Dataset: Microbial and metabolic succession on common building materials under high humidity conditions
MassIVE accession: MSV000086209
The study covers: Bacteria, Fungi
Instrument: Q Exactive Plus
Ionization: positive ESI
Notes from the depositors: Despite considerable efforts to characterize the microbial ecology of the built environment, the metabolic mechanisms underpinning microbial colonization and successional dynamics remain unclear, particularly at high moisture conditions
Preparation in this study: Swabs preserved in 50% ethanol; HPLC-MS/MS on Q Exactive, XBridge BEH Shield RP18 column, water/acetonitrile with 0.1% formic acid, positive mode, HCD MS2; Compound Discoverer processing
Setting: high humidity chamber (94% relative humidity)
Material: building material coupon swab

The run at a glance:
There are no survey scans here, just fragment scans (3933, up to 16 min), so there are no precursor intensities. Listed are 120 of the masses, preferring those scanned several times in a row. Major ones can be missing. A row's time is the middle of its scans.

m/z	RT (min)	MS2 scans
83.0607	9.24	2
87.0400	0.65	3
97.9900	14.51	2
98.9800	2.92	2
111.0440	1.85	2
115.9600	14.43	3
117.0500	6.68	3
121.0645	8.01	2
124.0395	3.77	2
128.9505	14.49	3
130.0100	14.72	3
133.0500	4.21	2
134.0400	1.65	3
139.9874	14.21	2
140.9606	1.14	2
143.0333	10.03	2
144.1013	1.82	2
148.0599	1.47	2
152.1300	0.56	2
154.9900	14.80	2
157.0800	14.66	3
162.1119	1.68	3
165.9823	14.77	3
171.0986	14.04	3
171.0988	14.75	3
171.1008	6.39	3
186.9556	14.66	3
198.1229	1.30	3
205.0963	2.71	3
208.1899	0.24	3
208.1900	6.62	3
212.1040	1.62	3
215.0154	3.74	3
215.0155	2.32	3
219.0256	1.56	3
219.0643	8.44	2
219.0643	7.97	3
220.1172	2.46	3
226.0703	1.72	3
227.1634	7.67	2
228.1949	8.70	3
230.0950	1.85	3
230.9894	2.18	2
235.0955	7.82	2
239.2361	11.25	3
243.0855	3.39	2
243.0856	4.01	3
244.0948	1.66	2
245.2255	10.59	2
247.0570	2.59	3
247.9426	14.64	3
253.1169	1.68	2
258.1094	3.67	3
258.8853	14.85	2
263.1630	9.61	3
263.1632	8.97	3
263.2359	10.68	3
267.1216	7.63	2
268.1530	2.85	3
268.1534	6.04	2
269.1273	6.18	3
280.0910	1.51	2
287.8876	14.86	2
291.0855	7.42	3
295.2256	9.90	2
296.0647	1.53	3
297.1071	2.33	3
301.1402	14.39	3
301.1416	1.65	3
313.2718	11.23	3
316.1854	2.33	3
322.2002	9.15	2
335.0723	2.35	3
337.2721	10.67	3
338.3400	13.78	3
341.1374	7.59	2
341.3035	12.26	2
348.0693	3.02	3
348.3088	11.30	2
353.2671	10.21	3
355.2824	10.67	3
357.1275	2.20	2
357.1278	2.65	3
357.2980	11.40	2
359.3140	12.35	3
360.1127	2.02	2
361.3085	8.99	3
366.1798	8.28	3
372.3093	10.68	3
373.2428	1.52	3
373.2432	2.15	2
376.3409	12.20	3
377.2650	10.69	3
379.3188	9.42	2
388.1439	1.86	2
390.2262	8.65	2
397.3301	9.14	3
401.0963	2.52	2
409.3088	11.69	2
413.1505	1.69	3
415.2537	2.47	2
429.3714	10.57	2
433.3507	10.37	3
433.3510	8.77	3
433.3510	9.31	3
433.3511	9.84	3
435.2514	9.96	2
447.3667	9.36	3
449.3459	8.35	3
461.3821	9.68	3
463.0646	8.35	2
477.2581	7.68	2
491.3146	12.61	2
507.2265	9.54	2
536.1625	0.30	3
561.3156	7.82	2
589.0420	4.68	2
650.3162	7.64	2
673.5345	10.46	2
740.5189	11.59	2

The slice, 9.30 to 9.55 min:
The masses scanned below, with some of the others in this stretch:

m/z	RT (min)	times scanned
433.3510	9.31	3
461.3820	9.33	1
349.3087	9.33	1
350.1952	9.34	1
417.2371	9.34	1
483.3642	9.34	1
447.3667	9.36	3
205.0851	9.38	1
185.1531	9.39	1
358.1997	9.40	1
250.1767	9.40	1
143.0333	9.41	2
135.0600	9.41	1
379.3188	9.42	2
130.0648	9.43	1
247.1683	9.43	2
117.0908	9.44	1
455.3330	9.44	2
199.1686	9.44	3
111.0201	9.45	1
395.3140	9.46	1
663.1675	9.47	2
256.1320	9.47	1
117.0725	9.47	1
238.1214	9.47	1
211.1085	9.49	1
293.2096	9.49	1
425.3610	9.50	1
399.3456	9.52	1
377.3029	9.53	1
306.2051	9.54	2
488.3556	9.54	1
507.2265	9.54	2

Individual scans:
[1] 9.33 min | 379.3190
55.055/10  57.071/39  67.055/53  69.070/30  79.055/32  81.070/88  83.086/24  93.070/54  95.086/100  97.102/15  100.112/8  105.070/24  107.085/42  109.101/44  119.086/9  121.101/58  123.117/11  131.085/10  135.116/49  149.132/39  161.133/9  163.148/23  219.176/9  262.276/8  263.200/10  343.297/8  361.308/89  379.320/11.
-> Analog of FA 20:2; mass difference +70.0419, +C4H6O. Ion C24H43O3+, neutral C24H42O3. The scaffold is a hypothesis.
Assigned peaks: 67.055: C5H7+; 79.055: C6H7+; 81.070: C6H9+; 83.086: C6H11+; 93.070: C7H9+; 95.086: C7H11+; 97.102: C7H13+; 105.070: C8H9+; 107.085: C8H11+; 109.101: C8H13+; 119.086: C9H11+; 121.101: C9H13+; 123.117: C9H15+; 135.116: C10H15+; 149.132: C11H17+; 161.133: C12H17+; 163.148: C12H19+; 361.308: C24H41O2+ (loss of H2O); 379.320: C24H43O3+ (precursor)

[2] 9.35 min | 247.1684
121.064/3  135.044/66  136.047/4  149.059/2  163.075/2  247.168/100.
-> Composition C16H23O2+; not identified further.
Assigned peaks: 121.064: C8H9O+; 135.044: C8H7O2+; 247.168: C16H23O2+ (precursor)

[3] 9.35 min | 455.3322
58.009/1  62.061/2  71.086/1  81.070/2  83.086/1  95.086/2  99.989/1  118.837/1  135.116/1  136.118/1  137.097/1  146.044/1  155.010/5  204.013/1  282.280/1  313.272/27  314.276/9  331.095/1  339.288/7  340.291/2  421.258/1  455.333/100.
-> Ion C24H48NaO6+, likely [M+Na]+ of C24H48O6; structure open. Another ion of the same compound would help confirm this.
Assigned peaks: 81.070: C6H9+; 83.086: C6H11+; 95.086: C7H11+; 313.272: C19H37O3+; 455.333: C24H48NaO6+ (precursor)

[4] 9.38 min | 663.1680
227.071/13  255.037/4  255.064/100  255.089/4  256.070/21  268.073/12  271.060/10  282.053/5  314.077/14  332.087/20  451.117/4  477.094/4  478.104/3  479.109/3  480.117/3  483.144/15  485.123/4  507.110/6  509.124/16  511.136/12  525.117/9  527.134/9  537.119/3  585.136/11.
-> Tentative composition C34H31O14+.
Assigned peaks: 227.071: C14H11O3+; 255.064: C15H11O4+; 268.073: C16H12O4+•; 271.060: C15H11O5+; 314.077: C17H14O6+•; 451.117: C28H19O6+; 483.144: C29H23O7+; 485.123: C28H21O8+; 509.124: C30H21O8+; 511.136: C30H23O8+; 525.117: C30H21O9+; 527.134: C30H23O9+; 585.136: C32H25O11+ (loss of C2H6O3)
Structure candidates for C34H30O14 [M+H]+, most likely first: Viriditoxin, COC(=O)CC1Cc2cc3c(-c4c(OC)cc(O)c5c(O)c6c(cc45)CC(CC(=O)OC)OC6=O)c(OC)cc(O)c3c(O)c2C(=O)O1: 22%; something else: 78%

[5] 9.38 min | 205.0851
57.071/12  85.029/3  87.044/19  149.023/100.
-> Composition C12H13O3+; not identified further.
Assigned peaks: 57.071: C4H9+; 87.044: C4H7O2+; 149.023: C8H5O3+ (loss of C4H8)

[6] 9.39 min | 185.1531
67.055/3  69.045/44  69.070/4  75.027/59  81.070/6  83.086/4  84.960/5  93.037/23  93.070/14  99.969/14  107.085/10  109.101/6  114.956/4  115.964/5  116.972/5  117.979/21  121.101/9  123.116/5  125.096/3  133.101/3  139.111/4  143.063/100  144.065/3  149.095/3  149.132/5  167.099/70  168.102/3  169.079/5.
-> Ion C11H21O2+, likely [M+H]+ of C11H20O2; structure open. Some main peaks are unassigned, so the spectrum may be mixed.

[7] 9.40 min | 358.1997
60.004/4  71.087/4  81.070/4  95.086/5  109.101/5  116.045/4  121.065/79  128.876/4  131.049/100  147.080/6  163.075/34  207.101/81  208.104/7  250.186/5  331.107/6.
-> Composition C21H28NO4+; not identified further.
Assigned peaks: 95.086: C7H11+; 109.101: C8H13+; 121.065: C8H9O+; 131.049: C9H7O+; 147.080: C10H11O+; 163.075: C10H11O2+; 207.101: C12H15O3+

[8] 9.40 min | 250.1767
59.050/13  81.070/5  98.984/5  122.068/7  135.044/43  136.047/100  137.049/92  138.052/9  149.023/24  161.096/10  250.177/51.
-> Composition C13H25NNaO2+; not identified further. Another ion of the same compound would help confirm this.

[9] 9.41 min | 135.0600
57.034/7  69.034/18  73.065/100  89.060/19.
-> Fragments with one fitting formula: 73.065 C4H9O+, 57.034 C3H5O+. No confident formula. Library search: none.

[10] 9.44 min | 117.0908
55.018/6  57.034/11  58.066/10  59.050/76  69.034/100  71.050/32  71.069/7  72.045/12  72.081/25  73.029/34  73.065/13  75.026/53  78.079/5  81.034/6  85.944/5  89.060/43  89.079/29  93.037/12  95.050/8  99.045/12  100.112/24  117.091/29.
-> Composition C6H13O2+; not identified further.
Assigned peaks: 55.018: C3H3O+; 57.034: C3H5O+ (loss of C3H8O); 59.050: C3H7O+ (loss of C3H6O); 69.034: C4H5O+; 71.050: C4H7O+ (loss of C2H6O); 73.029: C3H5O2+ (loss of C3H8); 73.065: C4H9O+ (loss of C2H4O); 89.060: C4H9O2+ (loss of C2H4); 117.091: C6H13O2+ (precursor)

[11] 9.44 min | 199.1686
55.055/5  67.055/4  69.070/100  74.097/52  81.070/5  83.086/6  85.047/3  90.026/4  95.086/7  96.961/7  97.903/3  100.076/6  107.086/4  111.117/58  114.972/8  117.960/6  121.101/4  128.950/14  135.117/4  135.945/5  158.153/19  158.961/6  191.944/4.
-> Ion C12H23O2+, likely [M+H]+ of C12H22O2; structure open.
Assigned peaks: 55.055: C4H7+; 67.055: C5H7+; 69.070: C5H9+; 81.070: C6H9+; 83.086: C6H11+; 95.086: C7H11+; 107.086: C8H11+; 111.117: C8H15+ (loss of C4H8O2); 121.101: C9H13+

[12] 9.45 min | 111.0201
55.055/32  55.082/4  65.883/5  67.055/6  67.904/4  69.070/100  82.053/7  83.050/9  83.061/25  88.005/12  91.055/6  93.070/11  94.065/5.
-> Tentative composition C4H8KO+. Another ion of the same compound would help confirm this.

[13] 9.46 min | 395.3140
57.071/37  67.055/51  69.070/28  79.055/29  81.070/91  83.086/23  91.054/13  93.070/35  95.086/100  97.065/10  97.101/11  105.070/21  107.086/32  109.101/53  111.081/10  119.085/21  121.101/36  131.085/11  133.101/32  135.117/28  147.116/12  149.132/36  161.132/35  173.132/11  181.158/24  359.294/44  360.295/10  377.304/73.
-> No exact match. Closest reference: FA 18:2;O3 ([M+H-H2O]+ 311.2217), shifted by +84.0939 (+C6H12). That gives C24H43O4+. Reads as C6H12 more (longer chain). The formula is firmer than the structure.
Assigned peaks: 67.055: C5H7+; 69.070: C5H9+; 79.055: C6H7+; 81.070: C6H9+; 83.086: C6H11+; 91.054: C7H7+; 93.070: C7H9+; 95.086: C7H11+; 97.065: C6H9O+; 97.101: C7H13+; 105.070: C8H9+; 107.086: C8H11+; 109.101: C8H13+; 111.081: C7H11O+; 119.085: C9H11+; 121.101: C9H13+; 131.085: C10H11+; 133.101: C10H13+; 135.117: C10H15+; 147.116: C11H15+; 149.132: C11H17+; 161.132: C12H17+; 173.132: C13H17+; 181.158: C12H21O+; 359.294: C24H39O2+ (loss of 2 H2O); 377.304: C24H41O3+ (loss of H2O)

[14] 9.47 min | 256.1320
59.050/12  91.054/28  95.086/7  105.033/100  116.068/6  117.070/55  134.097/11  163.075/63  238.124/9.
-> Ion C16H18NO2+, likely [M+H]+ of C16H17NO2; structure open.
Assigned peaks: 59.050: C3H7O+; 91.054: C7H7+; 95.086: C7H11+; 105.033: C7H5O+; 117.070: C9H9+; 134.097: C9H12N+; 163.075: C10H11O2+ (loss of C6H7N)
Structure candidates, most likely first: N-Benzoyl-L-phenylalaninol, O=C(NC(CO)Cc1ccccc1)c1ccccc1 as [M+H]+: 7%; Cinnamyl benzoate, O=C(OCC=Cc1ccccc1)c1ccccc1 as [M+NH4]+: 3%; something else: 90%

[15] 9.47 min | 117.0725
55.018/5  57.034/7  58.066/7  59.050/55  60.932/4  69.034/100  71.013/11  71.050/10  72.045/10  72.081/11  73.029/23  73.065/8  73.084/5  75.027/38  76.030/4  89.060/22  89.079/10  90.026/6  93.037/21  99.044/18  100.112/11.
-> Mass differences fit C3H6 to 75.027. No confident formula. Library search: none.

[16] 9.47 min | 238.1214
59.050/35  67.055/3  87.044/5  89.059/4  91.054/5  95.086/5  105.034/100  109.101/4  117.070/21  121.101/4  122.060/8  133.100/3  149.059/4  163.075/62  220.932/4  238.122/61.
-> Appears at about the same time as scan 14, and the two masses fit one molecule, C16H17NO2, as [M+H]+ there and [M+H-H2O]+ here. So this ion is probably C16H16NO+.
Assigned peaks: 59.050: C3H7O+; 91.054: C7H7+; 95.086: C7H11+; 105.034: C7H5O+; 117.070: C9H9+; 122.060: C7H8NO+; 238.122: C16H16NO+ (precursor)

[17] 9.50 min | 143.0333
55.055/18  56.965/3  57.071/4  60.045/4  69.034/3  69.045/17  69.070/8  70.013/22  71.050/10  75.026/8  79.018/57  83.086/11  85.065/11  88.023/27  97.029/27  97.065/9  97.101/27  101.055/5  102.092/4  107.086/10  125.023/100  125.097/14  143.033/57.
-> Ion C6H7O4+, likely [M+H]+ of C6H6O4; structure open.
Assigned peaks: 55.055: C4H7+ (loss of C2O4); 71.050: C4H7O+ (loss of C2O3); 79.018: C5H3O+ (loss of CH2O2 + H2O); 97.029: C5H5O2+ (loss of CH2O2); 125.023: C6H5O3+ (loss of H2O); 143.033: C6H7O4+ (precursor)
Structure candidates for C6H6O4 [M+H]+, most likely first: 5-hydroxymethyl-2-furancarboxylic acid, O=C(O)c1ccc(CO)o1: 35%; something else: 65%

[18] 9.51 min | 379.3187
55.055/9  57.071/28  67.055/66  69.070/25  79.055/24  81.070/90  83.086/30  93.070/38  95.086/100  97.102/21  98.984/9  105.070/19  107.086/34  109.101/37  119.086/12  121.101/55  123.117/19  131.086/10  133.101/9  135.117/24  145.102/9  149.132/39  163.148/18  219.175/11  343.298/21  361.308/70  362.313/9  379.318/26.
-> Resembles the [M+H]+ spectrum of FA 20:2 (m/z 309.2788); the precursor differs by +C4H6O. That gives C24H42O3 ([M+H]+). The scaffold is a hypothesis.
Assigned peaks: 67.055: C5H7+; 79.055: C6H7+; 81.070: C6H9+; 83.086: C6H11+; 93.070: C7H9+; 95.086: C7H11+; 97.102: C7H13+; 105.070: C8H9+; 107.086: C8H11+; 109.101: C8H13+; 119.086: C9H11+; 121.101: C9H13+; 123.117: C9H15+; 133.101: C10H13+; 135.117: C10H15+; 149.132: C11H17+; 163.148: C12H19+; 219.175: C15H23O+; 343.298: C24H39O+ (loss of 2 H2O); 361.308: C24H41O2+ (loss of H2O); 379.318: C24H43O3+ (precursor)

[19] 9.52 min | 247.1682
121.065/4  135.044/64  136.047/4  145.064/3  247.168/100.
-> Composition C16H23O2+; not identified further.
Assigned peaks: 121.065: C8H9O+; 135.044: C8H7O2+; 145.064: C10H9O+; 247.168: C16H23O2+ (precursor)

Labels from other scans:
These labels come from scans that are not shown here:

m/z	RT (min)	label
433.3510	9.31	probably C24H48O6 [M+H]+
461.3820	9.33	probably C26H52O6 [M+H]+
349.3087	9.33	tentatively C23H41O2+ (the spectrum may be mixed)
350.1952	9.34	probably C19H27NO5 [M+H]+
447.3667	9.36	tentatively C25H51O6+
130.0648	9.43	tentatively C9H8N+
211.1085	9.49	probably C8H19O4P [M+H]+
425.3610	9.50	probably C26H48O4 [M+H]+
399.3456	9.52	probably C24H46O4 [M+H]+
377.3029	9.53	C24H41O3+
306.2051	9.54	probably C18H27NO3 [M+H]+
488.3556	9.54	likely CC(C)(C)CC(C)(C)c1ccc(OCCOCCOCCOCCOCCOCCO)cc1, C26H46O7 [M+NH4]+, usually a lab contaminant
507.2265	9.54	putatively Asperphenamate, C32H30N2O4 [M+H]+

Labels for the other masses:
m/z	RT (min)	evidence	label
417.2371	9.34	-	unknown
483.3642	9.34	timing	probably [M+Na]+ of the molecule that gives 461.3820 (C26H52O6)
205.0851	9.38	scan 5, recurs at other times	C12H13O3+ (perhaps background, or a peak's tail)
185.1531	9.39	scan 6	probably C11H20O2 [M+H]+ (the spectrum may be mixed)
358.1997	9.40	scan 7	C21H28NO4+
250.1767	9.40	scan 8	probably C13H25NNaO2+
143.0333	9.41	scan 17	probably C6H6O4 [M+H]+
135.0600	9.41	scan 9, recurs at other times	unknown (perhaps background, or a peak's tail)
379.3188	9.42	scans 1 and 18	probably C24H42O3 [M+H]+
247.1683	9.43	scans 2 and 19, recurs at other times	C16H23O2+ (perhaps background, or a peak's tail)
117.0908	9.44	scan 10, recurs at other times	C6H13O2+ (perhaps background, or a peak's tail)
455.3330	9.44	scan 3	probably C24H48O6 [M+Na]+
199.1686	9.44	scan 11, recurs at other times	probably C12H22O2 [M+H]+ (perhaps background, or a peak's tail)
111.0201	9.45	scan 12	tentatively C4H8KO+
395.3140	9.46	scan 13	C24H43O4+
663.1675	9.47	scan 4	tentatively C34H31O14+
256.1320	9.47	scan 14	probably C16H17NO2 [M+H]+
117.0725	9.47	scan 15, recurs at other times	unknown (perhaps background, or a peak's tail)
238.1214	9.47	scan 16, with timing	probably [M+H-H2O]+ of the molecule that gives 256.1320 (C16H17NO2)
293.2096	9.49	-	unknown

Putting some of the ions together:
- At 9.33 min, 2 masses probably come from one molecule, C26H52O6: 461.3820 [M+H]+ and 483.3642 [M+Na]+.
- At 9.47 min, 2 masses probably come from one molecule, C16H17NO2: 256.1320 [M+H]+ and 238.1214 [M+H-H2O]+.